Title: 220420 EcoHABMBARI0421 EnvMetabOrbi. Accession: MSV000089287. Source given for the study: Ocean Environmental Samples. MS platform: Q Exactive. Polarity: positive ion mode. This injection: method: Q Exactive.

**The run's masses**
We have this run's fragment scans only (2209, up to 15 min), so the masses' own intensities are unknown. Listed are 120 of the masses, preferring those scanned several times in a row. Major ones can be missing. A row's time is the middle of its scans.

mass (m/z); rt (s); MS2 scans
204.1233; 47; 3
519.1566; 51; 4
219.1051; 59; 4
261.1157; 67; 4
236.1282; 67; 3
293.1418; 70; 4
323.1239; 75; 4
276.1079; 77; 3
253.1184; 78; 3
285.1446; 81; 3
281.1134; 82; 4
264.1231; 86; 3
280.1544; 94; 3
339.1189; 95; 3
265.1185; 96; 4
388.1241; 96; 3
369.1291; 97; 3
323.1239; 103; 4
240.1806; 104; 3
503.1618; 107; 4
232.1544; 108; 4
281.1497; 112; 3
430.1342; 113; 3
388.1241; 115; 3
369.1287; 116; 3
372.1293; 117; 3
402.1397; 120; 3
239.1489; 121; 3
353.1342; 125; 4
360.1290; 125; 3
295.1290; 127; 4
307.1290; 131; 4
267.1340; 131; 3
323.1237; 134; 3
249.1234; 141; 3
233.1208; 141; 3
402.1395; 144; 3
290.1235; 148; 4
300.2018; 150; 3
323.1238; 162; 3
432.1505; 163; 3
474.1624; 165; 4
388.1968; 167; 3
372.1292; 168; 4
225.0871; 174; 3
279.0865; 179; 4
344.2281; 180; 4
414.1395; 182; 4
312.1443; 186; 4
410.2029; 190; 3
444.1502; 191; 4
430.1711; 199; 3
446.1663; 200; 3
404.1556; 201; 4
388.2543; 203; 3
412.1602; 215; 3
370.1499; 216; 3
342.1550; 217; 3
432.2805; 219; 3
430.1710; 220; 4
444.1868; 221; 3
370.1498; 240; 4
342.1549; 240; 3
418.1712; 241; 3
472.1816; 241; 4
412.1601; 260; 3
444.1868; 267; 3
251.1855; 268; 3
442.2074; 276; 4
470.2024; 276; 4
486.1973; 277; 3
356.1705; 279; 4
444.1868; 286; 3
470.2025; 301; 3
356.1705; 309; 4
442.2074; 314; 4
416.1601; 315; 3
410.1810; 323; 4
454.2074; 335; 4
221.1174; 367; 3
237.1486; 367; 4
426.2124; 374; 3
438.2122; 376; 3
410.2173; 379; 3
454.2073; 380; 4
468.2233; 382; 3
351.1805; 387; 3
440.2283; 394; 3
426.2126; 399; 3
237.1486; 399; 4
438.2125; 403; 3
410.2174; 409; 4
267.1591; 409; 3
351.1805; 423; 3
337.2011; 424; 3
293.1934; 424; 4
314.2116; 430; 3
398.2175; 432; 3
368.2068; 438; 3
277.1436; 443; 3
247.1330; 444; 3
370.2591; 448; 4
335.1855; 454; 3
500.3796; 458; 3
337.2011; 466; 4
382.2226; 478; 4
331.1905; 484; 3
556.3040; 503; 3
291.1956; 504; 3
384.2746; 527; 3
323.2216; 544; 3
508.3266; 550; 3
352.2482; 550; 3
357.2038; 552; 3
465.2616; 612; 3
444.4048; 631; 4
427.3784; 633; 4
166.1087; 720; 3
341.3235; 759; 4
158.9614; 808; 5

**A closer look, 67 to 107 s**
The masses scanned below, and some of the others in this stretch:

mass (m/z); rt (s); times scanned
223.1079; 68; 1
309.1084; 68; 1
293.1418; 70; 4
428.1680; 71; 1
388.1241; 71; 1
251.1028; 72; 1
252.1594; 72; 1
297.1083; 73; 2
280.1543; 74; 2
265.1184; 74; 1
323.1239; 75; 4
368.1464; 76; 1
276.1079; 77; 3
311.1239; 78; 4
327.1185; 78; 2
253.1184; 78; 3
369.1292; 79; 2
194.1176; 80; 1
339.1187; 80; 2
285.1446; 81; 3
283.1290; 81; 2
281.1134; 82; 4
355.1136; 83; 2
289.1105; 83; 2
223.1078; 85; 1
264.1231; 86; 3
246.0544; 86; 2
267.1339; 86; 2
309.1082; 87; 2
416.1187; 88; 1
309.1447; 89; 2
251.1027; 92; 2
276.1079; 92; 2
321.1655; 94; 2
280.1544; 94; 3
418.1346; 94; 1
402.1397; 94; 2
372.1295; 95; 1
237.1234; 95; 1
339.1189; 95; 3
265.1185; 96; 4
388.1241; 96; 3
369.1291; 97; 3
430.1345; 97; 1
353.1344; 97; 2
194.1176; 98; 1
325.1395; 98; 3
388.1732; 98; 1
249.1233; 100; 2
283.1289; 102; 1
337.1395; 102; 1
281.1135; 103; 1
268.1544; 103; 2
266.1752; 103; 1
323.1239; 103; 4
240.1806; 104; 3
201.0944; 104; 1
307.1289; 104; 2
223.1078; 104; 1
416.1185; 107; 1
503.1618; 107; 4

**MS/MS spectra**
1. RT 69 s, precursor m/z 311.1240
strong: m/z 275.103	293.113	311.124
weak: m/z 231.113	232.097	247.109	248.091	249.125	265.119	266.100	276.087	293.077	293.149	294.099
C14H19N2O6+; most likely C14H18N2O6 as [M+H]+. No structure assigned. Estimated probability 0.87.
Fragment ions:
311.124 C14H19N2O6+ (precursor)
293.113 C14H17N2O5+ (loss of H2O)
276.087 C14H14NO5+ (loss of H2O + NH3)
275.103 C14H15N2O4+ (loss of 2 H2O)
265.119 C13H17N2O4+ (loss of CH2O2)
248.091 C13H14NO4+ (loss of CH5NO2)
232.097 C13H14NO3+ (loss of CH5NO3)
231.113 C13H15N2O2+ (loss of CH4O4)

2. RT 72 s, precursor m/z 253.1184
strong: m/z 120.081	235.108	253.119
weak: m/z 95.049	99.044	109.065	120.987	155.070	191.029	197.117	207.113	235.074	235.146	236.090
C12H17N2O4+; most likely C12H16N2O4 as [M+H]+. No structure assigned. Estimated probability 0.83.
Fragment ions:
253.119 C12H17N2O4+ (precursor)
235.108 C12H15N2O3+ (loss of H2O)
207.113 C11H15N2O2+ (loss of CH2O2)
197.117 C11H17O3+ (loss of CN2O)
155.070 C8H11O3+ (loss of C4H6N2O)
120.081 C8H10N+
109.065 C7H9O+
99.044 C5H7O2+
95.049 C6H7O+

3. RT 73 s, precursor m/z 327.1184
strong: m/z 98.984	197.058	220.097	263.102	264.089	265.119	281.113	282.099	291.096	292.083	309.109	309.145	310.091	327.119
Composition C14H19N2O7+; not identified further. Estimated probability 0.92.
Fragment ions:
327.119 C14H19N2O7+ (precursor)
309.109 C14H17N2O6+ (loss of H2O)
292.083 C14H14NO6+ (loss of H2O + NH3)
281.113 C13H17N2O5+ (loss of CH2O2)
265.119 C13H17N2O4+ (loss of CH2O3)
263.102 C13H15N2O4+ (loss of CH2O2 + H2O)
220.097 C12H14NO3+

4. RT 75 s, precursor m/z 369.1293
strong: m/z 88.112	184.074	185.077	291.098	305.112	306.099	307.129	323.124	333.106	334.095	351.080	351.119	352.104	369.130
Formula C16H20N2O8 ([M+H]+), rings plus double bonds: 8. No structure assigned.
Fragment ions:
369.130 C16H21N2O8+ (precursor)
352.104 C16H18NO8+ (loss of NH3)
351.119 C16H19N2O7+ (loss of H2O)
323.124 C15H19N2O6+ (loss of CH2O2)
307.129 C15H19N2O5+ (loss of CH2O3)
305.112 C12H19NO8+•
291.098 C14H15N2O5+ (loss of C2H6O3)
88.112 C5H14N+

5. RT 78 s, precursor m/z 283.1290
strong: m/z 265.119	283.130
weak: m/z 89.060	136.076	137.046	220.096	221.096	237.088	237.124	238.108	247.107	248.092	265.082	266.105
Composition C13H19N2O5+; not identified further. Estimated probability 1.00.
Fragment ions:
283.130 C13H19N2O5+ (precursor)
265.119 C13H17N2O4+ (loss of H2O)
248.092 C13H14NO4+ (loss of H2O + NH3)
247.107 C13H15N2O3+ (loss of 2 H2O)
238.108 C12H16NO4+ (loss of CH3NO)
237.124 C12H17N2O3+ (loss of CH2O2)
237.088 C11H13N2O4+ (loss of C2H6O)
136.076 C8H10NO+
89.060 C4H9O2+

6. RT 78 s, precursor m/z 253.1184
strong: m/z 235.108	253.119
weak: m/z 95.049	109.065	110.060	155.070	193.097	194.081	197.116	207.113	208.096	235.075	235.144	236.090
Composition C12H17N2O4+; not identified further. Estimated probability 0.97.
Candidates for C12H16N2O4 [M+H]+, with the chance of each:
0.05 CC1N=C(CCCCC2=NC(C)C(=O)O2)OC1=O
0.05 O=C1CCN=C(CCCCC2=NCCC(=O)O2)O1
0.04 3-ethyl-2,5-pyrazinedipropanoic acid, CCc1nc(CCC(=O)O)cnc1CCC(=O)O
0.86 something else
Fragment ions:
253.119 C12H17N2O4+ (precursor)
235.108 C12H15N2O3+ (loss of H2O)
207.113 C11H15N2O2+ (loss of CH2O2)
194.081 C10H12NO3+ (loss of C2H5NO)
193.097 C10H13N2O2+ (loss of C2H4O2)
155.070 C8H11O3+ (loss of C4H6N2O)
110.060 C6H8NO+
109.065 C7H9O+
95.049 C6H7O+

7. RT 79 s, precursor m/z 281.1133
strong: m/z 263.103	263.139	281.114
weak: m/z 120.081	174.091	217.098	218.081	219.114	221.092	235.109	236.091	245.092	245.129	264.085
C13H17N2O5+; most likely C13H16N2O5 as [M+H]+. No structure assigned. A better scan would help confirm this. Estimated probability 0.82.
Fragment ions:
281.114 C13H17N2O5+ (precursor)
263.103 C13H15N2O4+ (loss of H2O)
245.092 C13H13N2O3+ (loss of 2 H2O)
235.109 C12H15N2O3+ (loss of CH2O2)
221.092 C11H13N2O3+ (loss of C2H4O2)
218.081 C12H12NO3+ (loss of CH5NO2)
174.091 C11H12NO+
120.081 C8H10N+

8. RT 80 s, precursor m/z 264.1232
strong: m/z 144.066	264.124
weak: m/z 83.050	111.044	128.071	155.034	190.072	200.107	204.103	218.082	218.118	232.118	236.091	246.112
Composition C14H18NO4+; not identified further. Estimated probability 1.00.
Fragment ions:
264.124 C14H18NO4+ (precursor)
246.112 C14H16NO3+ (loss of H2O)
236.091 C12H14NO4+ (loss of C2H4)
218.118 C13H16NO2+ (loss of CH2O2)
218.082 C12H12NO3+ (loss of C2H6O)
204.103 C12H14NO2+ (loss of C2H4O2)
200.107 C13H14NO+ (loss of CH2O2 + H2O)
155.034 C7H7O4+
144.066 C6H10NO3+
128.071 C6H10NO2+
111.044 C6H7O2+
83.050 C5H7O+

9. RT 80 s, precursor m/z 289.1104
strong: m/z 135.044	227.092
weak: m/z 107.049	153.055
Formula candidates: C13H21O5S+ 0.88. If right, neutral C13H20O5S, [M+H]+. Under C13H21O5S+: fragments: 227.092 C11H15O5+, 135.044 C8H7O2+, 107.049 C7H7O+. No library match.

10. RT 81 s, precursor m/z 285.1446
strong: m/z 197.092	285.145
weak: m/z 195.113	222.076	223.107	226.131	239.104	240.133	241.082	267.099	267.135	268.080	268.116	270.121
Composition C13H21N2O5+; not identified further. Estimated probability 0.99.
Fragment ions:
285.145 C13H21N2O5+ (precursor)
270.121 C12H18N2O5+•
267.135 C13H19N2O4+ (loss of H2O)
241.082 C10H13N2O5+ (loss of C3H8)
226.131 C11H18N2O3+•
223.107 C11H15N2O3+ (loss of C2H6O2)
222.076 C11H12NO4+
197.092 C9H13N2O3+ (loss of C4H8O2)
195.113 C10H15N2O2+ (loss of C3H6O3)

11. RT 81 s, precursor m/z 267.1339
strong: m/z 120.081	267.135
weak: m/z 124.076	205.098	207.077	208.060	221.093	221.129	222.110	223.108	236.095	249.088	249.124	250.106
Composition C13H19N2O4+; not identified further. Estimated probability 0.97.
Fragment ions:
267.135 C13H19N2O4+ (precursor)
249.124 C13H17N2O3+ (loss of H2O)
223.108 C11H15N2O3+ (loss of C2H4O)
221.129 C12H17N2O2+ (loss of CH2O2)
208.060 C10H10NO4+ (loss of C3H9N)
207.077 C10H11N2O3+ (loss of C3H8O)
205.098 C11H13N2O2+ (loss of C2H6O2)
124.076 C7H10NO+
120.081 C8H10N+

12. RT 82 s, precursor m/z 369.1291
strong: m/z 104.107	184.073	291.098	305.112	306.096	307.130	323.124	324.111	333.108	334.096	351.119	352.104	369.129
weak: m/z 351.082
Losses from the precursor: H2O to 351.119, 2 H2O to 333.108, CH2O2 to 323.124. By mass alone: 104.107 C5H14NO+. Commonly read as 104.107 (choline), though other structures fit. No formula scored well. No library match.

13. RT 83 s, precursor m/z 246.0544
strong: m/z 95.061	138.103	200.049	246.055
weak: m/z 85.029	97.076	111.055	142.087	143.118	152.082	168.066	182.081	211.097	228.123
Ion formula probably C8H12N3O4S+. Estimated probability 0.89.
Fragment ions:
246.055 C8H12N3O4S+ (precursor)
200.049 C7H10N3O2S+ (loss of CH2O2)
168.066 C8H10NO3+ (loss of H2N2OS)
152.082 C7H10N3O+ (loss of CH2O3S)
142.087 C7H12NO2+
138.103 C7H12N3+
111.055 C5H7N2O+
97.076 C5H9N2+
95.061 C5H7N2+
85.029 C4H5O2+

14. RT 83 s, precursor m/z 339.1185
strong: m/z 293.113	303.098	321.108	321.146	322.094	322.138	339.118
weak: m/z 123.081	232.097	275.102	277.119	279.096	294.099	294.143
C15H19N2O7+; most likely C15H18N2O7 as [M+H]+. No structure assigned. Estimated probability 0.86.
Fragment ions:
339.118 C15H19N2O7+ (precursor)
321.108 C15H17N2O6+ (loss of H2O)
303.098 C15H15N2O5+ (loss of 2 H2O)
293.113 C14H17N2O5+ (loss of CH2O2)
277.119 C14H17N2O4+ (loss of CH2O3)
275.102 C14H15N2O4+ (loss of CH2O2 + H2O)
232.097 C13H14NO3+
123.081 C8H11O+

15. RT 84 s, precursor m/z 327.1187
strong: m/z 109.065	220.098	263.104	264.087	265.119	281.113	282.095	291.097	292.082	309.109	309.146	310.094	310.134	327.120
Composition C14H19N2O7+; not identified further. Estimated probability 0.95.
Fragment ions:
327.120 C14H19N2O7+ (precursor)
309.109 C14H17N2O6+ (loss of H2O)
292.082 C14H14NO6+ (loss of H2O + NH3)
291.097 C14H15N2O5+ (loss of 2 H2O)
281.113 C13H17N2O5+ (loss of CH2O2)
265.119 C13H17N2O4+ (loss of CH2O3)
264.087 C13H14NO5+ (loss of CH5NO2)
220.098 C12H14NO3+
109.065 C7H9O+

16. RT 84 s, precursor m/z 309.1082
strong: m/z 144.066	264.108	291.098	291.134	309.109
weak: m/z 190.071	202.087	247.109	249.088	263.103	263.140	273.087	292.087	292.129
Composition C14H17N2O6+; not identified further. Estimated probability 1.00.
Fragment ions:
309.109 C14H17N2O6+ (precursor)
291.098 C14H15N2O5+ (loss of H2O)
273.087 C14H13N2O4+ (loss of 2 H2O)
263.103 C13H15N2O4+ (loss of CH2O2)
249.088 C12H13N2O4+ (loss of C2H4O2)
247.109 C13H15N2O3+ (loss of CH2O3)
202.087 C12H12NO2+
190.071 C7H12NO5+
144.066 C6H10NO3+

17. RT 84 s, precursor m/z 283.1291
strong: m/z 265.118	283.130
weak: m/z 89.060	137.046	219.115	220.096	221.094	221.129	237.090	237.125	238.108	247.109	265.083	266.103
Composition C13H19N2O5+; not identified further. Estimated probability 1.00.
Fragment ions:
283.130 C13H19N2O5+ (precursor)
266.103 C13H16NO5+ (loss of NH3)
265.118 C13H17N2O4+ (loss of H2O)
238.108 C12H16NO4+ (loss of CH3NO)
221.129 C12H17N2O2+ (loss of CH2O3)
220.096 C12H14NO3+ (loss of CH5NO2)
89.060 C4H9O2+

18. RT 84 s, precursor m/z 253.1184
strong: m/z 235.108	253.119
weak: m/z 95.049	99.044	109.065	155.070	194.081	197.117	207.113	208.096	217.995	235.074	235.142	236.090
Composition C12H17N2O4+; not identified further. Estimated probability 0.97.
Fragment ions:
253.119 C12H17N2O4+ (precursor)
235.108 C12H15N2O3+ (loss of H2O)
208.096 C11H14NO3+ (loss of CH3NO)
207.113 C11H15N2O2+ (loss of CH2O2)
197.117 C11H17O3+ (loss of CN2O)
194.081 C10H12NO3+ (loss of C2H5NO)
155.070 C8H11O3+ (loss of C4H6N2O)
109.065 C7H9O+
99.044 C5H7O2+
95.049 C6H7O+

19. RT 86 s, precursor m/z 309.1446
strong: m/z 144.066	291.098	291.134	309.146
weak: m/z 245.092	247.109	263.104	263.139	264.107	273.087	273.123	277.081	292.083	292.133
Composition C15H21N2O5+; not identified further. A better scan would help confirm this. Estimated probability 0.96.
Fragment ions:
309.146 C15H21N2O5+ (precursor)
291.134 C15H19N2O4+ (loss of H2O)
273.123 C15H17N2O3+ (loss of 2 H2O)
263.139 C14H19N2O3+ (loss of CH2O2)
263.104 C13H15N2O4+ (loss of C2H6O)
245.092 C13H13N2O3+
144.066 C6H10NO3+

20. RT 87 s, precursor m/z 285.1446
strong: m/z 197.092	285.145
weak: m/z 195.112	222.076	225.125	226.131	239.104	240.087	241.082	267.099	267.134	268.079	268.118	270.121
C13H21N2O5+; most likely C13H20N2O5 as [M+H]+. No structure assigned. Estimated probability 0.85.
Candidates for C13H20N2O5 [M+H]+, with the chance of each:
0.47 Palythene, CC=CNC1=C(OC)C(=NCC(=O)O)CC(O)(CO)C1
0.53 something else
Fragment ions:
285.145 C13H21N2O5+ (precursor)
270.121 C12H18N2O5+•
268.118 C13H18NO5+ (loss of NH3)
267.134 C13H19N2O4+ (loss of H2O)
241.082 C10H13N2O5+ (loss of C3H8)
240.087 C11H14NO5+ (loss of C2H7N)
239.104 C11H15N2O4+ (loss of C2H6O)
226.131 C11H18N2O3+•
225.125 C11H17N2O3+ (loss of C2H4O2)
222.076 C11H12NO4+
197.092 C9H13N2O3+ (loss of C4H8O2)
195.112 C10H15N2O2+ (loss of C3H6O3)

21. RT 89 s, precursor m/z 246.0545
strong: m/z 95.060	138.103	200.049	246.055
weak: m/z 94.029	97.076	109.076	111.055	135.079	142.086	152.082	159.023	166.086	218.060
Ion formula probably C8H12N3O4S+. Estimated probability 0.89.
Fragment ions:
246.055 C8H12N3O4S+ (precursor)
218.060 C7H12N3O3S+ (loss of CO)
200.049 C7H10N3O2S+ (loss of CH2O2)
159.023 C5H7N2O2S+ (loss of C3H5NO2)
152.082 C7H10N3O+ (loss of CH2O3S)
138.103 C7H12N3+
111.055 C5H7N2O+
109.076 C6H9N2+
97.076 C5H9N2+
95.060 C5H7N2+

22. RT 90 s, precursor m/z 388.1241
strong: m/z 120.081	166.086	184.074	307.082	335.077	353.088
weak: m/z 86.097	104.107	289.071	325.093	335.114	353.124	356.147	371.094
Formula only (level 4): ion C16H22NO10+; adduct uncertain.
Fragment ions:
353.088 C16H17O9+ (loss of H2O + NH3)
335.077 C16H15O8+ (loss of 2 H2O + NH3)
325.093 C15H17O8+ (loss of CH5NO2)
307.082 C15H15O7+
289.071 C15H13O6+
166.086 C9H12NO2+
120.081 C8H10N+
104.107 C5H14NO+
86.097 C5H12N+

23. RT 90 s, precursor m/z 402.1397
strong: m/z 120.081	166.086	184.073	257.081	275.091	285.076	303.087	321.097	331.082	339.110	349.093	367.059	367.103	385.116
Losses from the precursor: H2O + NH3 to 367.103. Formula candidates: C17H24NO10+ 0.88. Under C17H24NO10+: fragments: 367.103 C17H19O9+, 349.093 C17H17O8+, 331.082 C17H15O7+, 321.097 C16H17O7+, 303.087 C16H15O6+, 285.076 C16H13O5+, 275.091 C15H15O5+, 257.081 C15H13O4+, 166.086 C9H12NO2+. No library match.

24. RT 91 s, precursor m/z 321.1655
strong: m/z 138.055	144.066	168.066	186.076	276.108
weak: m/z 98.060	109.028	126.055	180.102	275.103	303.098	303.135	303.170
Composition C13H25N2O7+; not identified further. Estimated probability 1.00.
Fragment ions:
276.108 C11H18NO7+ (loss of C2H7N)
186.076 C8H12NO4+
180.102 C10H14NO2+
168.066 C8H10NO3+
144.066 C6H10NO3+
138.055 C7H8NO2+
126.055 C6H8NO2+

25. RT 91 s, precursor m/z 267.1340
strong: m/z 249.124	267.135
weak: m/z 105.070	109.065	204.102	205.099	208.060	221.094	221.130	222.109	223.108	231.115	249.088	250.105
Composition C13H19N2O4+; not identified further. Estimated probability 0.95.
Fragment ions:
267.135 C13H19N2O4+ (precursor)
249.124 C13H17N2O3+ (loss of H2O)
223.108 C11H15N2O3+ (loss of C2H4O)
221.130 C12H17N2O2+ (loss of CH2O2)
208.060 C10H10NO4+ (loss of C3H9N)
204.102 C12H14NO2+ (loss of CH5NO2)
109.065 C7H9O+
105.070 C8H9+

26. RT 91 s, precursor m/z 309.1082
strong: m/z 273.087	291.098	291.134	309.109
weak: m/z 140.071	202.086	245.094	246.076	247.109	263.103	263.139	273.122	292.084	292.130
C14H17N2O6+; most likely C14H16N2O6 as [M+H]+. No structure assigned. Estimated probability 0.83.
Candidates for C14H16N2O6 [M+H]+, with the chance of each:
0.10 Indicaxanthin, O=C([O-])C1=CC(=CC=[N+]2CCCC2C(=O)O)CC(C(=O)O)N1
0.90 something else
Fragment ions:
309.109 C14H17N2O6+ (precursor)
291.098 C14H15N2O5+ (loss of H2O)
273.087 C14H13N2O4+ (loss of 2 H2O)
263.103 C13H15N2O4+ (loss of CH2O2)
247.109 C13H15N2O3+ (loss of CH2O3)
246.076 C13H12NO4+ (loss of CH5NO2)
202.086 C12H12NO2+
140.071 C7H10NO2+

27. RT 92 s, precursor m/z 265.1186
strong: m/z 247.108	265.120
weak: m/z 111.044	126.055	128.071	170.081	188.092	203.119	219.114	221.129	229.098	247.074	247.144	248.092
Composition C13H17N2O4+; not identified further. Estimated probability 1.00.
Fragment ions:
265.120 C13H17N2O4+ (precursor)
248.092 C13H14NO4+ (loss of NH3)
247.108 C13H15N2O3+ (loss of H2O)
229.098 C13H13N2O2+ (loss of 2 H2O)
221.129 C12H17N2O2+ (loss of CO2)
203.119 C12H15N2O+ (loss of CH2O3)
188.092 C8H14NO4+ (loss of C5H3N)
170.081 C8H12NO3+ (loss of C5H5NO)
128.071 C6H10NO2+
126.055 C6H8NO2+
111.044 C6H7O2+

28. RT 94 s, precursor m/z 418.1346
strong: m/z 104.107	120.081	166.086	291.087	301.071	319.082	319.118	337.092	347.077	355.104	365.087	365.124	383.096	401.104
Ion formula probably C17H24NO11+. Estimated probability 0.85.
Fragment ions:
365.087 C17H17O9+ (loss of 2 H2O + NH3)
355.104 C16H19O9+ (loss of CH5NO2)
347.077 C17H15O8+
337.092 C16H17O8+
319.082 C16H15O7+
301.071 C16H13O6+
291.087 C15H15O6+
166.086 C9H12NO2+

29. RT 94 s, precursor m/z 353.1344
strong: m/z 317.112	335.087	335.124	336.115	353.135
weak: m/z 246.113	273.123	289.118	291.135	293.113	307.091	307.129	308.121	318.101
Ion formula probably C16H21N2O7+. Estimated probability 0.85.
Fragment ions:
353.135 C16H21N2O7+ (precursor)
335.124 C16H19N2O6+ (loss of H2O)
307.129 C15H19N2O5+ (loss of CH2O2)
293.113 C14H17N2O5+ (loss of C2H4O2)
291.135 C15H19N2O4+ (loss of CH2O3)
289.118 C15H17N2O4+ (loss of CH2O2 + H2O)
273.123 C15H17N2O3+ (loss of CH4O4)
246.113 C14H16NO3+

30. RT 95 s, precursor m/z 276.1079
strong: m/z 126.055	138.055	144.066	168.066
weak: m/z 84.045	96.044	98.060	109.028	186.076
Composition C11H18NO7+; not identified further. Estimated probability 1.00.
Fragment ions:
186.076 C8H12NO4+ (loss of C3H6O3)
168.066 C8H10NO3+
144.066 C6H10NO3+
138.055 C7H8NO2+
126.055 C6H8NO2+
98.060 C5H8NO+
96.044 C5H6NO+

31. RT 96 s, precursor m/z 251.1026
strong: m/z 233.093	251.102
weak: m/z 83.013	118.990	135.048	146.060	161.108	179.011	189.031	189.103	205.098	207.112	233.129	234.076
Ion formula probably C12H15N2O4+. Estimated probability 0.77.
Fragment ions:
251.102 C12H15N2O4+ (precursor)
234.076 C12H12NO4+ (loss of NH3)
233.093 C12H13N2O3+ (loss of H2O)
207.112 C11H15N2O2+ (loss of CO2)
205.098 C11H13N2O2+ (loss of CH2O2)
189.103 C11H13N2O+ (loss of CH2O3)
161.108 C10H13N2+ (loss of C2H2O4)
146.060 C9H8NO+
83.013 C4H3O2+

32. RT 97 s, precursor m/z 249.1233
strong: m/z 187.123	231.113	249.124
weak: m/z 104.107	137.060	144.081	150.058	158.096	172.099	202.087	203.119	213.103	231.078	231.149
C13H17N2O3+; most likely C13H16N2O3 as [M+H]+. No structure assigned. Estimated probability 0.88.
Fragment ions:
249.124 C13H17N2O3+ (precursor)
231.113 C13H15N2O2+ (loss of H2O)
213.103 C13H13N2O+ (loss of 2 H2O)
202.087 C12H12NO2+ (loss of CH5NO)
187.123 C12H15N2+ (loss of CH2O3)
172.099 C11H12N2+•
158.096 C11H12N+ (loss of C2H5NO3)
144.081 C10H10N+
137.060 C8H9O2+

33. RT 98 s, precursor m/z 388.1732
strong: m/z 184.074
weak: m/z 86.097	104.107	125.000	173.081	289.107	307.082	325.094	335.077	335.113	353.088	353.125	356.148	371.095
C14H31NO9P+; most likely C14H30NO9P as [M+H]+. No structure assigned. Estimated probability 0.74.
Fragment ions:
356.148 C13H27NO8P+ (loss of CH4O)
184.074 C5H15NO4P+
173.081 C8H13O4+
125.000 C2H6O4P+
104.107 C5H14NO+
86.097 C5H12N+

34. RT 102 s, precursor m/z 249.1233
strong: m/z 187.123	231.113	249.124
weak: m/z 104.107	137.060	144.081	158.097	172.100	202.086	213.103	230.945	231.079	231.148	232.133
Composition C13H17N2O3+; not identified further. Estimated probability 1.00.
Fragment ions:
249.124 C13H17N2O3+ (precursor)
231.113 C13H15N2O2+ (loss of H2O)
213.103 C13H13N2O+ (loss of 2 H2O)
202.086 C12H12NO2+ (loss of CH5NO)
187.123 C12H15N2+ (loss of CH2O3)
172.100 C11H12N2+•
158.097 C11H12N+ (loss of C2H5NO3)
144.081 C10H10N+
137.060 C8H9O2+

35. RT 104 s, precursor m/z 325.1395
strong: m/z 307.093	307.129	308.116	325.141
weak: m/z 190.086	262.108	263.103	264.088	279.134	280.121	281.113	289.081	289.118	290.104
Composition C15H21N2O6+; not identified further. Estimated probability 0.99.
Fragment ions:
325.141 C15H21N2O6+ (precursor)
307.129 C15H19N2O5+ (loss of H2O)
289.118 C15H17N2O4+ (loss of 2 H2O)
281.113 C13H17N2O5+ (loss of C2H4O)
279.134 C14H19N2O4+ (loss of CH2O2)
264.088 C13H14NO5+ (loss of C2H7NO)
263.103 C13H15N2O4+ (loss of C2H6O2)
262.108 C14H16NO4+ (loss of CH5NO2)
190.086 C11H12NO2+

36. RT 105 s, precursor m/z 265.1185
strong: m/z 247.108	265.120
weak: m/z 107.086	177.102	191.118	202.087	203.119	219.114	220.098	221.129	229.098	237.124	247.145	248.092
Composition C13H17N2O4+; not identified further. Estimated probability 0.99.
Fragment ions:
265.120 C13H17N2O4+ (precursor)
248.092 C13H14NO4+ (loss of NH3)
247.108 C13H15N2O3+ (loss of H2O)
237.124 C12H17N2O3+ (loss of CO)
229.098 C13H13N2O2+ (loss of 2 H2O)
221.129 C12H17N2O2+ (loss of CO2)
220.098 C12H14NO3+ (loss of CH3NO)
219.114 C12H15N2O2+ (loss of CH2O2)
203.119 C12H15N2O+ (loss of CH2O3)
202.087 C12H12NO2+ (loss of CH5NO2)
191.118 C11H15N2O+ (loss of C2H2O3)
177.102 C10H13N2O+ (loss of C3H4O3)
107.086 C8H11+

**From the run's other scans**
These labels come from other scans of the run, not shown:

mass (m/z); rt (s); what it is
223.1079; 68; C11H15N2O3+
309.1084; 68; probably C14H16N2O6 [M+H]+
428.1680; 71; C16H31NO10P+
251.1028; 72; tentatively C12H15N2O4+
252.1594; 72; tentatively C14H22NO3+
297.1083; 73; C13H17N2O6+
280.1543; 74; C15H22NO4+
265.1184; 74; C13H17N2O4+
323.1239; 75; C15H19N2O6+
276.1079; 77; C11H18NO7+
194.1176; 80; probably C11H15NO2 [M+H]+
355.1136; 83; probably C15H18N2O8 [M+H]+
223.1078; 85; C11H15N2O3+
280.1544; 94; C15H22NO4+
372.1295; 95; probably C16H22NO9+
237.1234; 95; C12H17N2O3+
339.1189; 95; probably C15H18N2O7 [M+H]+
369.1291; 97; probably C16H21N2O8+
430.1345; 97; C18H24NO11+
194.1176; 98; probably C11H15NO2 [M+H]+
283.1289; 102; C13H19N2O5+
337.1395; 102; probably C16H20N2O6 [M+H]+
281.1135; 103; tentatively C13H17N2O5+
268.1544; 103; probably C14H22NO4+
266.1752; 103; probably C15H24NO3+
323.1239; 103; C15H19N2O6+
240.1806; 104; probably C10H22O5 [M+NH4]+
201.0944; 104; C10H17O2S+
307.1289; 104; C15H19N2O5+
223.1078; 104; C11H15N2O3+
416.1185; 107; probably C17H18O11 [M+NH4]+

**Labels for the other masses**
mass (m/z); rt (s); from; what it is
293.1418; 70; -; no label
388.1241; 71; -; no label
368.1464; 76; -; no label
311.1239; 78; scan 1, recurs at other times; probably C14H18N2O6 [M+H]+ (perhaps background, or a peak's tail)
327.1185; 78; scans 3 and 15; C14H19N2O7+
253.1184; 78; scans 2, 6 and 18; probably C12H16N2O4 [M+H]+
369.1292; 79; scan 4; probably C16H20N2O8 [M+H]+
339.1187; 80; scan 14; probably C15H18N2O7 [M+H]+
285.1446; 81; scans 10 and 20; probably C13H20N2O5 [M+H]+
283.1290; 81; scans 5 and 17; C13H19N2O5+
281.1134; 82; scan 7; probably C13H16N2O5 [M+H]+
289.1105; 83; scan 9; no label
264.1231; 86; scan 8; C14H18NO4+
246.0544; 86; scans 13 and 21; tentatively C8H12N3O4S+
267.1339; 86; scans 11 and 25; C13H19N2O4+
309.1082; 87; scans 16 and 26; probably C14H16N2O6 [M+H]+
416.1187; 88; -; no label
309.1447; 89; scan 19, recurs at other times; probably C15H21N2O5+ (perhaps background, or a peak's tail)
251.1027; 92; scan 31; tentatively C12H15N2O4+
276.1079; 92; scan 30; C11H18NO7+
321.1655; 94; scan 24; C13H25N2O7+
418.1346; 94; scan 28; tentatively C17H24NO11+
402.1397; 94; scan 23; no label
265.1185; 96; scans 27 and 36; C13H17N2O4+
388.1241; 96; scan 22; C16H22NO10+
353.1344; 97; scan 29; tentatively C16H21N2O7+
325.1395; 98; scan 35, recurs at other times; C15H21N2O6+ (perhaps background, or a peak's tail)
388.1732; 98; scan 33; probably C14H30NO9P [M+H]+
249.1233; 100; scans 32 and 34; probably C13H16N2O3 [M+H]+
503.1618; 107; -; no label